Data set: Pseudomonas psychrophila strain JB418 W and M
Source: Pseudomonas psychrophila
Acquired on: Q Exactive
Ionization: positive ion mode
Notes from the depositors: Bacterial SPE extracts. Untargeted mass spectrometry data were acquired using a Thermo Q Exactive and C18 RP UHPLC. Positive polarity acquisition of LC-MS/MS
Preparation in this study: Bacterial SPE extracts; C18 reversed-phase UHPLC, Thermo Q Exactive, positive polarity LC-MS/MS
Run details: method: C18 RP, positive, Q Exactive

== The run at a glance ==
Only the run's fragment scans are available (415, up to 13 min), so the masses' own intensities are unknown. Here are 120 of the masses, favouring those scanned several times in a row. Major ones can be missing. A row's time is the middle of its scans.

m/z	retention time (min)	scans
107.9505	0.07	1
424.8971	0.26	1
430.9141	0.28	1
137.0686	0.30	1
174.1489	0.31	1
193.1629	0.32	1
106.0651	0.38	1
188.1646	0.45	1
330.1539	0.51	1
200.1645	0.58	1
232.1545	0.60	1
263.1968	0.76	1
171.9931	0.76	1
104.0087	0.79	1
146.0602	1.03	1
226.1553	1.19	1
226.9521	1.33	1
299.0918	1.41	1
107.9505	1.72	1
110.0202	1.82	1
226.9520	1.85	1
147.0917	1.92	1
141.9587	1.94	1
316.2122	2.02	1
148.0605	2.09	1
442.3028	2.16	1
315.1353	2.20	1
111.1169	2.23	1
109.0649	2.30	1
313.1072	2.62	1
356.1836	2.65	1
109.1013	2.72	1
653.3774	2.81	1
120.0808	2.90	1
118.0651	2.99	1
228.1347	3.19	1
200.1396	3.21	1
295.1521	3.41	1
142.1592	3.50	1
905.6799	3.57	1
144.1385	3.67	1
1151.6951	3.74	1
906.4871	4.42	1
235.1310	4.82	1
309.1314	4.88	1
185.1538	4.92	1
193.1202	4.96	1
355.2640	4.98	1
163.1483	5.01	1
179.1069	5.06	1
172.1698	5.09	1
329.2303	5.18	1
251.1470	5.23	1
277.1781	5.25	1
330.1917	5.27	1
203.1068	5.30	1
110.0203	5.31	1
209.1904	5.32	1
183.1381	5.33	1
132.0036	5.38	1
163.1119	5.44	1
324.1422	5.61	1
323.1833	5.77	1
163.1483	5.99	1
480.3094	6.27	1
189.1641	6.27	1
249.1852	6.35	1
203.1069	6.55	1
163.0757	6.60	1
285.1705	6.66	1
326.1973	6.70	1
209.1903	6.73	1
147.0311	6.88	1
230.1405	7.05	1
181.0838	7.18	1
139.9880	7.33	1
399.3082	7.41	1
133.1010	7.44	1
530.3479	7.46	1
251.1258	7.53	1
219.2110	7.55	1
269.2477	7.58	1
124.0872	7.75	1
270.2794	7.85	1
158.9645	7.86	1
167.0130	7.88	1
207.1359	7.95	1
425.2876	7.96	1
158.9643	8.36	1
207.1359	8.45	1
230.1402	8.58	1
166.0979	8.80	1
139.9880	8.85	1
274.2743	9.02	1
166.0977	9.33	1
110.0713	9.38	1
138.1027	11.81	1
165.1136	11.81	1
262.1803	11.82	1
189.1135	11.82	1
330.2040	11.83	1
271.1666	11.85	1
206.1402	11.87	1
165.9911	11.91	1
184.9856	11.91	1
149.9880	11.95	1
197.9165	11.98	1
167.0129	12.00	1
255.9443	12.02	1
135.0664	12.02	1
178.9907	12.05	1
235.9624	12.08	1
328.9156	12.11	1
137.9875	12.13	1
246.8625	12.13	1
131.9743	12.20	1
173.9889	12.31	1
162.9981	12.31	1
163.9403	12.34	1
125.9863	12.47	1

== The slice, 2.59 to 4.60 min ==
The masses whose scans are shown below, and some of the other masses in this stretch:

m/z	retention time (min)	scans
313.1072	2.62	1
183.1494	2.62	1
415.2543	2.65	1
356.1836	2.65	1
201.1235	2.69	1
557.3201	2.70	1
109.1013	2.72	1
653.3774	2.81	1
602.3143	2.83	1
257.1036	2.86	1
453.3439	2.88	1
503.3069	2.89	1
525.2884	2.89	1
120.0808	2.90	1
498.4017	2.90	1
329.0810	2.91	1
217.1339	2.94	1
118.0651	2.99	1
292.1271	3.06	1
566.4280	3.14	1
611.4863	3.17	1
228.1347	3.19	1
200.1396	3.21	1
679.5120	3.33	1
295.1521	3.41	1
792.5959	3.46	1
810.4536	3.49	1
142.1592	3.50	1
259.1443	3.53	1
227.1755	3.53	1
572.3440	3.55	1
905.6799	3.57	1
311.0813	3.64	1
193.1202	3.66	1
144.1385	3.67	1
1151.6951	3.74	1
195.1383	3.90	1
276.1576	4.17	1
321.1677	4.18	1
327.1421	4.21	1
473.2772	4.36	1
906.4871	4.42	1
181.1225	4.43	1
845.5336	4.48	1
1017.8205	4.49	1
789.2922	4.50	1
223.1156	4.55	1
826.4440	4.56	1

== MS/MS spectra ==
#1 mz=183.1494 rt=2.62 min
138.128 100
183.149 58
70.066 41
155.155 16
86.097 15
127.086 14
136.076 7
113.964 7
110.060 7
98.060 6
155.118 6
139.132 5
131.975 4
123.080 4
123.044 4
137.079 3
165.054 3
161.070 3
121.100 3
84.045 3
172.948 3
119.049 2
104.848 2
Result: Likely formula C10H18N2O ([M+H]+, ion C10H19N2O+). Confidence 0.72. Class: Carboxylic acids and derivatives.
Annotated peaks:
70.066: C4H8N+
86.097: C5H12N+
98.060: C5H8NO+
110.060: C6H8NO+
127.086: C6H11N2O+
138.128: C9H16N+
155.118: C8H15N2O+
155.155: C9H19N2+
183.149: precursor

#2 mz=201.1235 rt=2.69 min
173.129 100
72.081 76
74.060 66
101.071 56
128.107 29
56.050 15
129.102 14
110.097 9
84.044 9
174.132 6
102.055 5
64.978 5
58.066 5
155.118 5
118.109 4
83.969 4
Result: Ion formula C9H17N2O3+; adduct and structure open. Confidence 0.97. Class: Carboxylic acids and derivatives. A better scan would help confirm this.
Annotated peaks:
56.050: C3H6N+
58.066: C3H8N+
72.081: C4H10N+
74.060: C3H8NO+
84.044: C4H6NO+
101.071: C4H9N2O+
102.055: C4H8NO2+
110.097: C7H12N+
128.107: C7H14NO+
129.102: C6H13N2O+
155.118: C8H15N2O+
173.129: C8H17N2O2+
Chance of each structure for C9H16N2O3 [M+H]+:
0.23 3-[(1R)-1-hydroxyethyl]-6-propan-2-ylpiperazine-2,5-dione, CC(C)C1NC(=O)C(C(C)O)NC1=O
0.77 not listed

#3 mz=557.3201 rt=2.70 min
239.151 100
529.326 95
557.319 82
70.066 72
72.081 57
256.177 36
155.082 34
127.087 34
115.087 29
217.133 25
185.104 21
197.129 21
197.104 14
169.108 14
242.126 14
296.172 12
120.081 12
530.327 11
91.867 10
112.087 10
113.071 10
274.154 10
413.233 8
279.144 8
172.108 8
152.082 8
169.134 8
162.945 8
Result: Likely formula C27H40N8O5 ([M+H]+, ion C27H41N8O5+). Confidence 0.98. Class: Carboxylic acids and derivatives.
Annotated peaks:
70.066: C4H8N+
72.081: C4H10N+
112.087: C5H10N3+
113.071: C5H9N2O+
115.087: C5H11N2O+
120.081: C8H10N+
127.087: C6H11N2O+
152.082: C7H10N3O+
155.082: C7H11N2O2+
169.108: C7H13N4O+
169.134: C9H17N2O+
172.108: C7H14N3O2+
185.104: C7H13N4O2+
197.104: C8H13N4O2+
197.129: C10H17N2O2+
217.133: C13H17N2O+
239.151: C11H19N4O2+
242.126: C11H18N2O4+•
256.177: C11H22N5O2+
296.172: C13H22N5O3+
529.326: C26H41N8O4+
557.319: precursor

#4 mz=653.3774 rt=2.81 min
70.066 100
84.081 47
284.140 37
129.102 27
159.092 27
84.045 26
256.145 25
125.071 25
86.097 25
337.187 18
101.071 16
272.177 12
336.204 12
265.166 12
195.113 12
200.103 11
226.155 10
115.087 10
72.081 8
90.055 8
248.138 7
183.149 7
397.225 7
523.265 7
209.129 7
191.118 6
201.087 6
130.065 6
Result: Likely formula C33H48N8O6 ([M+H]+, ion C33H49N8O6+). Confidence 0.94. Class: Carboxylic acids and derivatives.
Annotated peaks:
70.066: C4H8N+
72.081: C4H10N+
84.045: C4H6NO+
84.081: C5H10N+
86.097: C5H12N+
90.055: C3H8NO2+
101.071: C4H9N2O+
115.087: C5H11N2O+
125.071: C6H9N2O+
129.102: C6H13N2O+
130.065: C9H8N+
159.092: C10H11N2+
183.149: C10H19N2O+
191.118: C11H15N2O+
195.113: C10H15N2O2+
200.103: C8H14N3O3+
201.087: C8H13N2O4+
209.129: C11H17N2O2+
226.155: C11H20N3O2+
256.145: C15H18N3O+
265.166: C13H21N4O2+
272.177: C16H22N3O+
284.140: C16H18N3O2+
336.204: C16H26N5O3+
337.187: C16H25N4O4+

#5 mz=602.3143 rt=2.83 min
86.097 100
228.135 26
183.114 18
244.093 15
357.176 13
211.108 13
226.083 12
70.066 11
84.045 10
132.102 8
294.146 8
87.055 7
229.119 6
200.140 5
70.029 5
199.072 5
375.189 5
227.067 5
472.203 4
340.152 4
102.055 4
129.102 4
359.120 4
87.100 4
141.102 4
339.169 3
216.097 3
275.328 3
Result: Likely formula C25H43N7O10 ([M+H]+, ion C25H44N7O10+). Confidence 0.97. Class: Carboxylic acids and derivatives.
Annotated peaks:
70.029: C3H4NO+
70.066: C4H8N+
84.045: C4H6NO+
86.097: C5H12N+
87.055: C3H7N2O+
102.055: C4H8NO2+
132.102: C6H14NO2+
183.114: C9H15N2O2+
199.072: C8H11N2O4+
200.140: C9H18N3O2+
211.108: C10H15N2O3+
226.083: C9H12N3O4+
228.135: C10H18N3O3+
229.119: C10H17N2O4+
244.093: C9H14N3O5+
472.203: C19H30N5O9+

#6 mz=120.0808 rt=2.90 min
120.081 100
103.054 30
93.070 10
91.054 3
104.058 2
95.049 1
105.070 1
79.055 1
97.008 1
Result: Ion formula C8H10N+; adduct and structure open. Confidence 1.00.
Annotated peaks:
91.054: C7H7+
93.070: C7H9+
103.054: C8H7+
120.081: precursor

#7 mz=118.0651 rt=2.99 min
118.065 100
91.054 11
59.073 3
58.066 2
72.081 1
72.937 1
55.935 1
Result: Ion formula C8H8N+; adduct and structure open. Confidence 1.00. Class: Indoles and derivatives.
Annotated peaks:
91.054: C7H7+
118.065: precursor

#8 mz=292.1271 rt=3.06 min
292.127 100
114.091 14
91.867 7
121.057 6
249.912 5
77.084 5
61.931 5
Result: Ion formula C12H19N3NaO4+; adduct and structure open. A better scan would help confirm this.

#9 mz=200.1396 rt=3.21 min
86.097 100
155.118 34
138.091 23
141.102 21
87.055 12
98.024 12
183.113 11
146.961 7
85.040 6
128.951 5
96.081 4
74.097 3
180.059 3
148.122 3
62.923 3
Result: Ion formula probably C9H18N3O2+. Confidence 0.90. Class: Carboxylic acids and derivatives.
Annotated peaks:
85.040: C3H5N2O+
86.097: C5H12N+
87.055: C3H7N2O+
96.081: C6H10N+
98.024: C4H4NO2+
138.091: C8H12NO+
141.102: C7H13N2O+
155.118: C8H15N2O+
183.113: C9H15N2O2+

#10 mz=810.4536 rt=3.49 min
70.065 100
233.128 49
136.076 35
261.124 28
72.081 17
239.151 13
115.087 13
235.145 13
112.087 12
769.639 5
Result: Likely formula C40H59N9O9 ([M+H]+, ion C40H60N9O9+). Confidence 0.93. Class: Polypeptides.
Annotated peaks:
70.065: C4H8N+
72.081: C4H10N+
112.087: C5H10N3+
115.087: C5H11N2O+
136.076: C8H10NO+
233.128: C13H17N2O2+
235.145: C13H19N2O2+
239.151: C11H19N4O2+
261.124: C14H17N2O3+
Chance of each structure for C40H59N9O9 [M+H]+:
0.10 CC(C)CC(NC(=O)C(Cc1ccc(O)cc1)NC(=O)C(CCCN=C(N)N)NC(=O)C(NC(=O)C(Cc1ccc(O)cc1)NC(=O)C1CCCN1)C(C)C)C(=O)O
0.90 not listed

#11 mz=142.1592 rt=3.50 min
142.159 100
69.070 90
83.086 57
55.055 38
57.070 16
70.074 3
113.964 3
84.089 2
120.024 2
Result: Ion formula C9H20N+; adduct and structure open. Confidence 1.00.
Annotated peaks:
55.055: C4H7+
57.070: C4H9+
69.070: C5H9+
83.086: C6H11+
142.159: precursor

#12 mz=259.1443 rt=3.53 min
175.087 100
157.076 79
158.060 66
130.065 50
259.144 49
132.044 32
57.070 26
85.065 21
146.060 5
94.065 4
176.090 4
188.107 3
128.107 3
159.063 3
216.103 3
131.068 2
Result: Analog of C5:0 Serotonin (CCCCC(=O)NCCc1c[nH]c2ccc(O)cc12); mass difference -2.0157, -H2. So [M+H]+ of C15H18N2O2. Suggests two fewer hydrogens (one more ring or double bond). The formula is firmer than the structure.
Annotated peaks:
57.070: C4H9+
85.065: C5H9O+
130.065: C9H8N+
132.044: C8H6NO+
157.076: C10H9N2+
158.060: C10H8NO+
175.087: C10H11N2O+
259.144: precursor

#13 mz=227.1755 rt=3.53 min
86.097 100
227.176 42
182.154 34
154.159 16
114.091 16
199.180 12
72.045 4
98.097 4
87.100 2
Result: Ion formula C12H23N2O2+; adduct and structure open. Confidence 1.00.
Annotated peaks:
86.097: C5H12N+
114.091: C6H12NO+
154.159: C10H20N+
182.154: C11H20NO+
199.180: C11H23N2O+
227.176: precursor

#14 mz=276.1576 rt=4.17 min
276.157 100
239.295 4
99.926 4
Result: Ion formula C14H23NNaO3+; adduct and structure open. Another ion of the same compound would help confirm this.

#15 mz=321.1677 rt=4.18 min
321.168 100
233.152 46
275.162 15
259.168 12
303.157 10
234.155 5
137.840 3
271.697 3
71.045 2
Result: Likely formula C16H26O5 ([M+Na]+, ion C16H26NaO5+). Confidence 0.98.
Annotated peaks:
233.152: C13H22NaO2+
275.162: C15H24NaO3+
303.157: C16H24NaO4+
321.168: precursor
Chance of each structure for C16H26O5 [M+Na]+:
0.20 CC1CCC2(C)C(C)C(O)OC3OC4(C)CCC1C32OO4
0.05 CC1CCC2C(C)C(O)OC3OC4(C)CCC1C32COO4
0.05 CC1CCC2C(C)C(O)OC3OC4(C)CCCC1C32OO4
0.70 not listed

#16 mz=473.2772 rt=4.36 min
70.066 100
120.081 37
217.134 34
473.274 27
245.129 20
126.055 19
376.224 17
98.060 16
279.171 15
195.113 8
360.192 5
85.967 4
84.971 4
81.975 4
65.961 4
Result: Likely formula C25H36N4O5 ([M+H]+, ion C25H37N4O5+). Confidence 1.00. Class: Polypeptides.
Annotated peaks:
70.066: C4H8N+
98.060: C5H8NO+
120.081: C8H10N+
126.055: C6H8NO2+
195.113: C10H15N2O2+
217.134: C13H17N2O+
245.129: C14H17N2O2+
279.171: C15H23N2O3+
360.192: C19H26N3O4+
376.224: C20H30N3O4+
473.274: precursor
Chance of each structure for C25H36N4O5 [M+H]+:
0.16 CC(C)CC(NC(=O)C(Cc1ccccc1)NC(=O)C1CCCN1C(=O)C1CCCN1)C(=O)O (in silico)
0.07 CCC(C)C(NC(=O)C(Cc1ccccc1)NC(=O)C1CCCN1C(=O)C1CCCN1)C(=O)O (in silico)
0.77 not listed

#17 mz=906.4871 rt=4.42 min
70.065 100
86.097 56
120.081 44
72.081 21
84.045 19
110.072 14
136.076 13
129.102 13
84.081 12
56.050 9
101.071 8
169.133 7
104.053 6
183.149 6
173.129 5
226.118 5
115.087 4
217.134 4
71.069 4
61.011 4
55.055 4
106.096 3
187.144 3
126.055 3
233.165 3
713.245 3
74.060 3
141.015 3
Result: Fragments with one fitting formula: 169.133 C9H17N2O+, 136.076 C8H10NO+, 129.102 C6H13N2O+, 120.081 C8H10N+, 110.072 C5H8N3+, 101.071 C4H9N2O+, 86.097 C5H12N+, 84.081 C5H10N+, 84.045 C4H6NO+, 72.081 C4H10N+, 70.065 C4H8N+, 56.050 C3H6N+. Commonly read as 120.081 (phenylalanine immonium), 86.097 (leucine or isoleucine immonium), 84.045 (glutamate or glutamine fragment), though other structures fit. Formula: undetermined. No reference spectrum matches.

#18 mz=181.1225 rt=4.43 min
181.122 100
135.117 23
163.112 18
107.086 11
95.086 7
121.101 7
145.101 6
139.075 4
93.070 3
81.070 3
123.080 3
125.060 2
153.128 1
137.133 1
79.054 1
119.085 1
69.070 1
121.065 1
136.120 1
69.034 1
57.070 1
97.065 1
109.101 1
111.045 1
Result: [M+H]+, C11H16O2, CC1(C)CCCC2(C)OC(=O)C=C12, Dihydroactinidiolide [level 2]. (Organoheterocyclic compounds / Benzofurans).
Annotated peaks:
57.070: C4H9+
69.034: C4H5O+
69.070: C5H9+
79.054: C6H7+
81.070: C6H9+
93.070: C7H9+
95.086: C7H11+
97.065: C6H9O+
107.086: C8H11+
109.101: C8H13+
111.045: C6H7O2+
119.085: C9H11+
121.065: C8H9O+
121.101: C9H13+
123.080: C8H11O+
125.060: C7H9O2+
135.117: C10H15+
137.133: C10H17+
139.075: C8H11O2+
145.101: C11H13+
153.128: C10H17O+
163.112: C11H15O+
181.122: precursor

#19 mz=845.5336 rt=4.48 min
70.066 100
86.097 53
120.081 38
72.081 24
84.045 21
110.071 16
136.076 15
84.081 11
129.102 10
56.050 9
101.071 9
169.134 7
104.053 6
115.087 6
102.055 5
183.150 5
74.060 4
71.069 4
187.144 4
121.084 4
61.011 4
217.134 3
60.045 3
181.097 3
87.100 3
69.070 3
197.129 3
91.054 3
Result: Fragments with one fitting formula: 169.134 C9H17N2O+, 136.076 C8H10NO+, 129.102 C6H13N2O+, 120.081 C8H10N+, 115.087 C5H11N2O+, 110.071 C5H8N3+, 102.055 C4H8NO2+, 101.071 C4H9N2O+, 86.097 C5H12N+, 84.081 C5H10N+, 84.045 C4H6NO+, 72.081 C4H10N+, 70.066 C4H8N+, 56.050 C3H6N+. Commonly read as 120.081 (phenylalanine immonium), 110.071 (histidine immonium), 86.097 (leucine or isoleucine immonium), though other structures fit. Formula: undetermined. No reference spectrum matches.

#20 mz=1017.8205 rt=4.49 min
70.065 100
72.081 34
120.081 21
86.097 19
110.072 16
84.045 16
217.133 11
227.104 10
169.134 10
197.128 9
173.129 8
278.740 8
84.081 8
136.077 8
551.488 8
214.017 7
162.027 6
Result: Fragments with one fitting formula: 169.134 C9H17N2O+, 120.081 C8H10N+, 110.072 C5H8N3+, 86.097 C5H12N+, 84.081 C5H10N+, 84.045 C4H6NO+, 72.081 C4H10N+, 70.065 C4H8N+. Commonly read as 120.081 (phenylalanine immonium), 110.072 (histidine immonium), 86.097 (leucine or isoleucine immonium), though other structures fit. Formula: undetermined. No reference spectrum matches.

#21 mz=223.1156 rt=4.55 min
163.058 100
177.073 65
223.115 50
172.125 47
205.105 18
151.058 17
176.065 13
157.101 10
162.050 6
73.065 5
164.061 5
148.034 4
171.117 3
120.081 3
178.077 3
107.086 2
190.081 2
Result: Likely formula C13H18OS ([M+H]+, ion C13H19OS+). Confidence 0.92. Class: Thiophenols.
Annotated peaks:
73.065: C4H9O+
151.058: C9H11S+
157.101: C12H13+
163.058: C10H11S+
172.125: C13H16+•
176.065: C11H12S+•
177.073: C11H13S+
205.105: C13H17S+
223.115: precursor

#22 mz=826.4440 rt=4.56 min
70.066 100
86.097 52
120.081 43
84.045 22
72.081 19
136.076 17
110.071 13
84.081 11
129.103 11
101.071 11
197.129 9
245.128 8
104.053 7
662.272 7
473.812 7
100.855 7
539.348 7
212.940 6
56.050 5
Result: Fragments with one fitting formula: 136.076 C8H10NO+, 120.081 C8H10N+, 110.071 C5H8N3+, 101.071 C4H9N2O+, 86.097 C5H12N+, 84.081 C5H10N+, 84.045 C4H6NO+, 72.081 C4H10N+, 70.066 C4H8N+. Commonly read as 136.076 (tyrosine immonium), 120.081 (phenylalanine immonium), 86.097 (leucine or isoleucine immonium), though other structures fit. Formula: undetermined. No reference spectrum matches.

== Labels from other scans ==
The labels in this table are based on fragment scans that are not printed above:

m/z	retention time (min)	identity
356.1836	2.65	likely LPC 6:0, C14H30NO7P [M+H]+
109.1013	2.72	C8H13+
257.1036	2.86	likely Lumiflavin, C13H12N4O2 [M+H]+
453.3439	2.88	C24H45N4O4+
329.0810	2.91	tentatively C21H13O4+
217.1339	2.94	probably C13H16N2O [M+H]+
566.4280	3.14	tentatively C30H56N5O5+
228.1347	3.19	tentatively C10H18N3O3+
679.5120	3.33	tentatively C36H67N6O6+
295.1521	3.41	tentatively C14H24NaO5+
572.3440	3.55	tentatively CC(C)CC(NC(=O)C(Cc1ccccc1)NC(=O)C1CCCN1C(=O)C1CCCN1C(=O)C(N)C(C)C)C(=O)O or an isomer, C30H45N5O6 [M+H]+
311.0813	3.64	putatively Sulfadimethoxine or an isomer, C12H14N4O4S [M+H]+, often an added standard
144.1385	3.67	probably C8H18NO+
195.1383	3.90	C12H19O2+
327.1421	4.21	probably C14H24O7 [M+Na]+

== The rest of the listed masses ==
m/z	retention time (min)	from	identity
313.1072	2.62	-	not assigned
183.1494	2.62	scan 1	probably C10H18N2O [M+H]+
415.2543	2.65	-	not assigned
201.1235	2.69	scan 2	probably C9H17N2O3+
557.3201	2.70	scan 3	probably C27H40N8O5 [M+H]+
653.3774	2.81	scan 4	probably C33H48N8O6 [M+H]+
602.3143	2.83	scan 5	probably C25H43N7O10 [M+H]+
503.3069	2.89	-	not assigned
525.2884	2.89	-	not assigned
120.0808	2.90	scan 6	C8H10N+
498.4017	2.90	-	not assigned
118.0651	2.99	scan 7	C8H8N+
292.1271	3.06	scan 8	probably C12H19N3NaO4+
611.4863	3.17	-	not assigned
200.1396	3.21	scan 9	tentatively C9H18N3O2+
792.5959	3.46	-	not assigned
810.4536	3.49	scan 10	probably C40H59N9O9 [M+H]+
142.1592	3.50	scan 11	C9H20N+
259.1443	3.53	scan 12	probably C15H18N2O2 [M+H]+
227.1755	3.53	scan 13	C12H23N2O2+
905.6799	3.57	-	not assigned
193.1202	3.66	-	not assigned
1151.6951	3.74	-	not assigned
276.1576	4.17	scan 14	probably C14H23NNaO3+
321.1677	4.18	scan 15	probably C16H26O5 [M+Na]+
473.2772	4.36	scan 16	probably C25H36N4O5 [M+H]+
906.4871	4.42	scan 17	not assigned
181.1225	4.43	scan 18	putatively Dihydroactinidiolide, C11H16O2 [M+H]+
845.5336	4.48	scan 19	not assigned
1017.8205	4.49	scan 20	not assigned
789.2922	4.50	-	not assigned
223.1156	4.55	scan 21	probably C13H18OS [M+H]+
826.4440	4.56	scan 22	not assigned